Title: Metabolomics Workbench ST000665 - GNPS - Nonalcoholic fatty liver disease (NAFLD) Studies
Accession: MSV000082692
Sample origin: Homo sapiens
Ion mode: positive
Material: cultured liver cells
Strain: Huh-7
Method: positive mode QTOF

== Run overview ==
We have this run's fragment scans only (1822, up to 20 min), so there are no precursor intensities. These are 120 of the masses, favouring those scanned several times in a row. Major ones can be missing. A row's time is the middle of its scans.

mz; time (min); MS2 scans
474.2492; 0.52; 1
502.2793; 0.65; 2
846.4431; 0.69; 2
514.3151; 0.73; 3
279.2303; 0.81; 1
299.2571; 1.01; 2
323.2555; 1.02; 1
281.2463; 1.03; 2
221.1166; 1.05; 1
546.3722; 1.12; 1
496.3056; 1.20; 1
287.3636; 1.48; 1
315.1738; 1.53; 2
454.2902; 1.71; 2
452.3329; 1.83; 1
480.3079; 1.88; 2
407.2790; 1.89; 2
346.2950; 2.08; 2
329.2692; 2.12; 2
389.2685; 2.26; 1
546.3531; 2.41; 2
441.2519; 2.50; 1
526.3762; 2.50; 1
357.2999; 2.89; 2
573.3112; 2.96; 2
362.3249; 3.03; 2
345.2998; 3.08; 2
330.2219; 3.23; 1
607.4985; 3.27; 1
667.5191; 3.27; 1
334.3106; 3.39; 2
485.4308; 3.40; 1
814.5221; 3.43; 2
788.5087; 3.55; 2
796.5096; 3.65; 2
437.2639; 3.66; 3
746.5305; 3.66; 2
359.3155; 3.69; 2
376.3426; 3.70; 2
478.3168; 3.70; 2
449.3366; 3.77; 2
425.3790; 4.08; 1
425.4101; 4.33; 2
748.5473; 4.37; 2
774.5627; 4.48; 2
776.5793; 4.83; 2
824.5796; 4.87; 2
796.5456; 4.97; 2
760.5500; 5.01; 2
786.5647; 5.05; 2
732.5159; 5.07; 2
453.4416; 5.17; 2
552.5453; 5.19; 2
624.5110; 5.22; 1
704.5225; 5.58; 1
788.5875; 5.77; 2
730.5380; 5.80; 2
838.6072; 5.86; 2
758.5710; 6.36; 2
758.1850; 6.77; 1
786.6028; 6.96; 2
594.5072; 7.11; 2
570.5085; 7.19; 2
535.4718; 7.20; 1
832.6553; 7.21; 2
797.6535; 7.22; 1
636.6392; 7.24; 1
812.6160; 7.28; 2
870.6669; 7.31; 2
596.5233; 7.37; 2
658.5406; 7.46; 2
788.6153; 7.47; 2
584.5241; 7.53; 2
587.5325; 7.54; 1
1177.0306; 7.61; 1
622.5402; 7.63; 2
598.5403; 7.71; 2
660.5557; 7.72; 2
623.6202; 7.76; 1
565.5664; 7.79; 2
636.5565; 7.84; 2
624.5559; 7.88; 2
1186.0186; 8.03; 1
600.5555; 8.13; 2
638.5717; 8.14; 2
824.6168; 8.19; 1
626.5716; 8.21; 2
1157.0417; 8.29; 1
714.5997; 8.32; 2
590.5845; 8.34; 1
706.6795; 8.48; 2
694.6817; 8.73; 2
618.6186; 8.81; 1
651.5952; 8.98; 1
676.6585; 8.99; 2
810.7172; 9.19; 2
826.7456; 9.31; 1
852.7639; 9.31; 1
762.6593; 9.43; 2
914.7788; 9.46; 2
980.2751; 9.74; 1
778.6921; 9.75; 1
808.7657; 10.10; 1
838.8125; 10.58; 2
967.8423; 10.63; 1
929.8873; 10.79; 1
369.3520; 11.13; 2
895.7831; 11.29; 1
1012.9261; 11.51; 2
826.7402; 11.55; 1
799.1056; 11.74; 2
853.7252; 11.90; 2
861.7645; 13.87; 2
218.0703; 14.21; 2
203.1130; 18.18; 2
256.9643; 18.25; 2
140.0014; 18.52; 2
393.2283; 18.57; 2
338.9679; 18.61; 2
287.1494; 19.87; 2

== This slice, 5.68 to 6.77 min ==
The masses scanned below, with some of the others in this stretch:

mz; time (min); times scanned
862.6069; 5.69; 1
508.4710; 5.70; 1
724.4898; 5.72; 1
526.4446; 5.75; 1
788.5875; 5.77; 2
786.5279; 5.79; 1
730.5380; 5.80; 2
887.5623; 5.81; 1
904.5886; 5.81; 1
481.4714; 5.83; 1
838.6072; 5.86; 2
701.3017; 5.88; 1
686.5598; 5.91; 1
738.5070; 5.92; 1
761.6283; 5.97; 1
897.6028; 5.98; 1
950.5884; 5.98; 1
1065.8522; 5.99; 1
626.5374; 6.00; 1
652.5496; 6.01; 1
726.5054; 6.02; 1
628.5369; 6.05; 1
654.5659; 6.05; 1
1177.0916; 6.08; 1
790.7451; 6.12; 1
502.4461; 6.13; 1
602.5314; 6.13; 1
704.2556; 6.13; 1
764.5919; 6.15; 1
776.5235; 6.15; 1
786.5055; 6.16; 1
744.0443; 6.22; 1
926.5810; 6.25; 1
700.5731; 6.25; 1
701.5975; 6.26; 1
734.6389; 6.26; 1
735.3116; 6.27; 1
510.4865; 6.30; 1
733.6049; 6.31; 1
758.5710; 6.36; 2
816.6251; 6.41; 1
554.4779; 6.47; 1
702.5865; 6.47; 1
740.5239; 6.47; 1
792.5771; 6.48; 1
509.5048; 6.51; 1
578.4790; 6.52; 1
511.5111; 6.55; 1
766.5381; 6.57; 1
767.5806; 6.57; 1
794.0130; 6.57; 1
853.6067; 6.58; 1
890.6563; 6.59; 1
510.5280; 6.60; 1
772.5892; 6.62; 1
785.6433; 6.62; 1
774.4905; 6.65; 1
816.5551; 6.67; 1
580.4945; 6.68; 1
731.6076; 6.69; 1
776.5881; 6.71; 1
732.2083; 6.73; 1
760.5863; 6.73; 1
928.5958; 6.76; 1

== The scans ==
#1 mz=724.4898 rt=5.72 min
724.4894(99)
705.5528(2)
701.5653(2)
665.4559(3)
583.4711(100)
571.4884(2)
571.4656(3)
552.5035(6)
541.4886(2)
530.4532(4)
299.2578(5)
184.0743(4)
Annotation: PE 35:5, C40H70NO8P, [M+H]+; phosphatidylethanolamine by its class-specific fragments.

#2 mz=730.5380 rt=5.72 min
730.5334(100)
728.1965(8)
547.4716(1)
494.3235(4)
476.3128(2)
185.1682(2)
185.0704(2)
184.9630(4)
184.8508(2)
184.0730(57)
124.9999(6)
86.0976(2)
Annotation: PC 32:2, C40H76NO8P, [M+H]+; phosphatidylcholine by its class-specific fragments.

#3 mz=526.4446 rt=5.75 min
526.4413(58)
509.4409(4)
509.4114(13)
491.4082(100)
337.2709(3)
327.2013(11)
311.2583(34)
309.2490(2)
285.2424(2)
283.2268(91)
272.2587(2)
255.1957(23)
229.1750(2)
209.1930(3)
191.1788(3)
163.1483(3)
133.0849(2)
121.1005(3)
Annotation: Fragments are those of a diacylglycerol. Mass fits DG 28:2, C31H56O5, as [M+NH4]+.

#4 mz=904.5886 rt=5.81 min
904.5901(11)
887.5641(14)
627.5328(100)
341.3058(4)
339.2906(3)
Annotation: PI 38:4, C47H83O13P, [M+NH4]+; phosphatidylinositol by its class-specific fragments.

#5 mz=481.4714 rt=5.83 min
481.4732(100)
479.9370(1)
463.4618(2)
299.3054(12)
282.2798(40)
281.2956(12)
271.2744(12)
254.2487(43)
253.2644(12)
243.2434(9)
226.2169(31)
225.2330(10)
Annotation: The ion is C30H61N2O2+.

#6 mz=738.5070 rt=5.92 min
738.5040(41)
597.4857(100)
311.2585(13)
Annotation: [M+H]+ of PE 36:5, C41H72NO8P (rule-based lipid annotation). Only the total of carbons and double bonds is known.

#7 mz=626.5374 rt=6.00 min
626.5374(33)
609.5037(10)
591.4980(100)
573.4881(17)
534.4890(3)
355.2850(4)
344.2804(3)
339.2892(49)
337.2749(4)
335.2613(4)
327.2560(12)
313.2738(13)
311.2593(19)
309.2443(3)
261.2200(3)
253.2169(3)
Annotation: C37H72NO6+; most likely C37H68O6 as [M+NH4]+. No structure assigned. Likely class: Glycerolipids.

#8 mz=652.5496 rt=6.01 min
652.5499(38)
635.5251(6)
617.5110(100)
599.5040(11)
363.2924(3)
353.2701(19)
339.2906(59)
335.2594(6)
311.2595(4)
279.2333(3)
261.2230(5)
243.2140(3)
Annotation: Losses from the precursor: H2O + NH3 to 617.5110. The ion is C39H74NO6+.

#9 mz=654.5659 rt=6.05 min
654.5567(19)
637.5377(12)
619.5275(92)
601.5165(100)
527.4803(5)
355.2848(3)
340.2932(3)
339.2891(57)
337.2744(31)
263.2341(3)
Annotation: Losses from the precursor: NH3 to 637.5377, H2O + NH3 to 619.5275. Best ion formula, uncertain: C39H76NO6+.

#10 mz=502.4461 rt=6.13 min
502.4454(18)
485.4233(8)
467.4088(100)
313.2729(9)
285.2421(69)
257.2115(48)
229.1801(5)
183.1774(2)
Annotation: Fragments are those of a diacylglycerol. Mass fits DG 12:0_14:0, C29H56O5, as [M+NH4]+. Branching and the place of the chain on the backbone are not determined.

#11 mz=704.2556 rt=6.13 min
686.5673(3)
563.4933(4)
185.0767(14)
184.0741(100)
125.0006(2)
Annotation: Ranked ion formulas (unconfirmed): C38H39N3NaO9+, score 0.26. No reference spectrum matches.

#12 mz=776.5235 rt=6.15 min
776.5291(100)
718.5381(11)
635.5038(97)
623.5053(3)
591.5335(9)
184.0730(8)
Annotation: The ion is C44H75NO8P+. Likely class: Glycerophospholipids.

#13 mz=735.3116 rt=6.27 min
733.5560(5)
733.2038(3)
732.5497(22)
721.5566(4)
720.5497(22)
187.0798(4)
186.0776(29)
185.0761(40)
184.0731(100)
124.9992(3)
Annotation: Ranked ion formulas (unconfirmed): C40H51N2O7S2+, score 0.10. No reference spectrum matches.

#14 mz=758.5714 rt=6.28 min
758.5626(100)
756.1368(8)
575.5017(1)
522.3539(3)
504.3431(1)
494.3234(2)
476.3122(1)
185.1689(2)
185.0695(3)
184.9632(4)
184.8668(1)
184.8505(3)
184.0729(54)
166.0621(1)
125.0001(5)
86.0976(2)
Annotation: Level 3: PC 34:2 | C42H80NO8P | [M+H]+.

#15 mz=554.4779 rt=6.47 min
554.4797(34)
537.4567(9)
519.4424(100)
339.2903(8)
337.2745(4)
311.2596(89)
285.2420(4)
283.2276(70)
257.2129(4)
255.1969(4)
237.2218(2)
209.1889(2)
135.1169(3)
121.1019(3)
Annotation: diacylglycerol; DG 14:1_16:1; C33H60O5; [M+NH4]+.

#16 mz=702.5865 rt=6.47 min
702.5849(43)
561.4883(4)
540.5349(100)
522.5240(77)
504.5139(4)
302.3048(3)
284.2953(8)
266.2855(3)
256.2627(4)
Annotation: Tentative: HexCer 34:0;O2 (C40H79NO8, [M+H]+). Belongs to hexosylceramide.

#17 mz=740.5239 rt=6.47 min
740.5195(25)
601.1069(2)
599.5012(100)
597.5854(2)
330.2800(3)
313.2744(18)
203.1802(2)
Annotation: phosphatidylethanolamine; PE 36:4; C41H74NO8P; [M+H]+.

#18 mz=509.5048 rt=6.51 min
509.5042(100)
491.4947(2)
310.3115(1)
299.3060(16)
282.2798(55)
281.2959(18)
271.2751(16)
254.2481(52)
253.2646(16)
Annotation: C32H65N2O2+; most likely C32H64N2O2 as [M+H]+. No structure assigned. Likely class: Fatty Acyls.
Candidates for C32H64N2O2 [M+H]+, with the chance of each: N-[2-(tetradecanoylamino)ethyl]hexadecanamide, CCCCCCCCCCCCCCCC(=O)NCCNC(=O)CCCCCCCCCCCCC, p=0.50; something else, p=0.50

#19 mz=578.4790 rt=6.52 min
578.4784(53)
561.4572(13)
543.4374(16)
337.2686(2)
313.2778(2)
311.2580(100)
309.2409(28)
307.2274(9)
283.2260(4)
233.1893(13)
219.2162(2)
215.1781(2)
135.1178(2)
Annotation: Level 3: DG 32:4 | C35H60O5 | [M+NH4]+.

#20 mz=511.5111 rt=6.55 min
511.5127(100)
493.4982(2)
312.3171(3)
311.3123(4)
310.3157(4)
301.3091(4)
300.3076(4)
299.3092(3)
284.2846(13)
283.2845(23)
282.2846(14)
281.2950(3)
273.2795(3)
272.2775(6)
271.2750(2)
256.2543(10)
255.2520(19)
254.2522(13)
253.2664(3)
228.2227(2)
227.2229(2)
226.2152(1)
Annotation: The ion is C32H65N2O2+. The selected precursor is its M+2 isotope peak.

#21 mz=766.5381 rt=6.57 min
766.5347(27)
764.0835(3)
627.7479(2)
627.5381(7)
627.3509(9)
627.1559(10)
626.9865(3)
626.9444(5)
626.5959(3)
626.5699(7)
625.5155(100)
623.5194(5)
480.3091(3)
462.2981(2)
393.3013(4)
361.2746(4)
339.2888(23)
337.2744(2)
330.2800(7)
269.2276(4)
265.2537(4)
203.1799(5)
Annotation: PE 38:5, C43H76NO8P, [M+H]+; phosphatidylethanolamine by its class-specific fragments. Only the total of carbons and double bonds is known.

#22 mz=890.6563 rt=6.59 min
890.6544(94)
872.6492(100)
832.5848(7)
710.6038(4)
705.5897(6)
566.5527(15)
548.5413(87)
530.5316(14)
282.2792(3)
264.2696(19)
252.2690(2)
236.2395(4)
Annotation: C48H92NO13+; most likely C48H91NO13 as [M+H]+. No structure assigned. Likely class: Sphingolipids.

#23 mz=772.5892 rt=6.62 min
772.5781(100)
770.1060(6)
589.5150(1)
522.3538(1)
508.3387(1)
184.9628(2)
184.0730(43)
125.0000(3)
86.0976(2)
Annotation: The ion is C43H83NO8P+. Likely class: Glycerophospholipids.

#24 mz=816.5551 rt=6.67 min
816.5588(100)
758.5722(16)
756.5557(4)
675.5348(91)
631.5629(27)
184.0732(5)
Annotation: The ion is best explained as C47H79NO8P+.

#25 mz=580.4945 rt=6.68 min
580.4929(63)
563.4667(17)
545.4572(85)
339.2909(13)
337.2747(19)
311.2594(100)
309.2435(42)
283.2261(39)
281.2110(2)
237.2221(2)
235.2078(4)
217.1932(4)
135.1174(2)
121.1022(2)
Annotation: [M+NH4]+ of DG 32:3, C35H62O5 (rule-based lipid annotation). Sum composition; the individual chains are not resolved.

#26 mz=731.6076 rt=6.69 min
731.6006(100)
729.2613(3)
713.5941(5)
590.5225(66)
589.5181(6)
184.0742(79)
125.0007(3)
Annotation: SM 36:1;O2, C41H83N2O6P, [M+H]+; sphingomyelin by its class-specific fragments. Only the total of carbons and double bonds is known.

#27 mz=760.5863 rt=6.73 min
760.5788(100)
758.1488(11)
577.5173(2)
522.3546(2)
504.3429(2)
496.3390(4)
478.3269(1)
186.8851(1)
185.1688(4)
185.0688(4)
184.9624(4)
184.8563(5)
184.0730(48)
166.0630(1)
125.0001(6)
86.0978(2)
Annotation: [M+H]+ of PC 34:1, C42H82NO8P (rule-based lipid annotation). Only the total of carbons and double bonds is known.

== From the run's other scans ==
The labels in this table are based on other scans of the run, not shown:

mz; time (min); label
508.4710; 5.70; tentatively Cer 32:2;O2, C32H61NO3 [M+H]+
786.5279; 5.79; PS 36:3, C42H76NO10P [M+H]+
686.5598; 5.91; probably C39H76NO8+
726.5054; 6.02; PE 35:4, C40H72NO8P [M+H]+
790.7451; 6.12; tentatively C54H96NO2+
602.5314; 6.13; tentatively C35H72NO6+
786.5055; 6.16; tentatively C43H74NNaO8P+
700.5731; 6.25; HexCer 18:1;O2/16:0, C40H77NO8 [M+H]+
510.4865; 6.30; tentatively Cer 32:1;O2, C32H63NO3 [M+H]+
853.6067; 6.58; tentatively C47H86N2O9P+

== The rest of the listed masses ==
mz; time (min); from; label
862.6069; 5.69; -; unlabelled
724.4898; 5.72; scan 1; PE 35:5, C40H70NO8P [M+H]+
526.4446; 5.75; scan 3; DG 28:2, C31H56O5 [M+NH4]+
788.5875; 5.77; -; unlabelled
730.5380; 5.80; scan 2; PC 32:2, C40H76NO8P [M+H]+
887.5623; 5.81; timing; probably [M+H]+ of the molecule that gives 904.5886 (PI 38:4)
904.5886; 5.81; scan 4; PI 38:4, C47H83O13P [M+NH4]+
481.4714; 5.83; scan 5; C30H61N2O2+
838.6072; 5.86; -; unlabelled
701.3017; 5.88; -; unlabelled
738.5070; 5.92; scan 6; PE 36:5, C41H72NO8P [M+H]+
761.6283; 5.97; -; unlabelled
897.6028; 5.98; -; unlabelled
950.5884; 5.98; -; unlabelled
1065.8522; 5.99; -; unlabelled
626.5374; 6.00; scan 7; probably C37H68O6 [M+NH4]+
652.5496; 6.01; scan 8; probably C39H74NO6+
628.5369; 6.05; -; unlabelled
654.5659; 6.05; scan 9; tentatively C39H76NO6+
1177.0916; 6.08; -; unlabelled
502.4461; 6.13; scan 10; DG 12:0_14:0, C29H56O5 [M+NH4]+
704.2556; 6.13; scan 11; unlabelled
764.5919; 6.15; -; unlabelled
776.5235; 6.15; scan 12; C44H75NO8P+
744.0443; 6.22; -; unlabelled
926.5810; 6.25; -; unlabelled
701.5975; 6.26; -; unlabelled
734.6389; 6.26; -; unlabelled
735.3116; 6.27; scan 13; unlabelled
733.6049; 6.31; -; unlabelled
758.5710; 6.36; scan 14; PC 34:2, C42H80NO8P [M+H]+
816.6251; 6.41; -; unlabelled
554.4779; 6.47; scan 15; DG 14:1_16:1, C33H60O5 [M+NH4]+
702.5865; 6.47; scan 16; tentatively HexCer 34:0;O2 or an isomer, C40H79NO8 [M+H]+
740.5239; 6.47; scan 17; PE 36:4, C41H74NO8P [M+H]+
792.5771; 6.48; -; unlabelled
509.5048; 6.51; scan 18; probably C32H64N2O2 [M+H]+
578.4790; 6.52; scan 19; DG 32:4, C35H60O5 [M+NH4]+
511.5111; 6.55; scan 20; perhaps an isotope peak of C32H65N2O2+
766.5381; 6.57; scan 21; PE 38:5, C43H76NO8P [M+H]+
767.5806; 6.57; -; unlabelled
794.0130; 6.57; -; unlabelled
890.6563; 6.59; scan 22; probably C48H91NO13 [M+H]+
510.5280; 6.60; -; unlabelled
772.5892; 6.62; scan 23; C43H83NO8P+
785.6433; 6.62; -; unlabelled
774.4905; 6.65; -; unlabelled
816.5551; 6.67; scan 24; C47H79NO8P+
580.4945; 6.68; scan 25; DG 32:3, C35H62O5 [M+NH4]+
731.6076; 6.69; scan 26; SM 36:1;O2, C41H83N2O6P [M+H]+
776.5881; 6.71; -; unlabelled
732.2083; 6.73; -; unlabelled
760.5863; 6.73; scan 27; PC 34:1, C42H82NO8P [M+H]+
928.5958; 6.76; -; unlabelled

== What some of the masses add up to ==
- At 5.81 min, 2 masses probably come from one molecule, PI 38:4 (C47H83O13P): 904.5886 [M+NH4]+ and 887.5623 [M+H]+.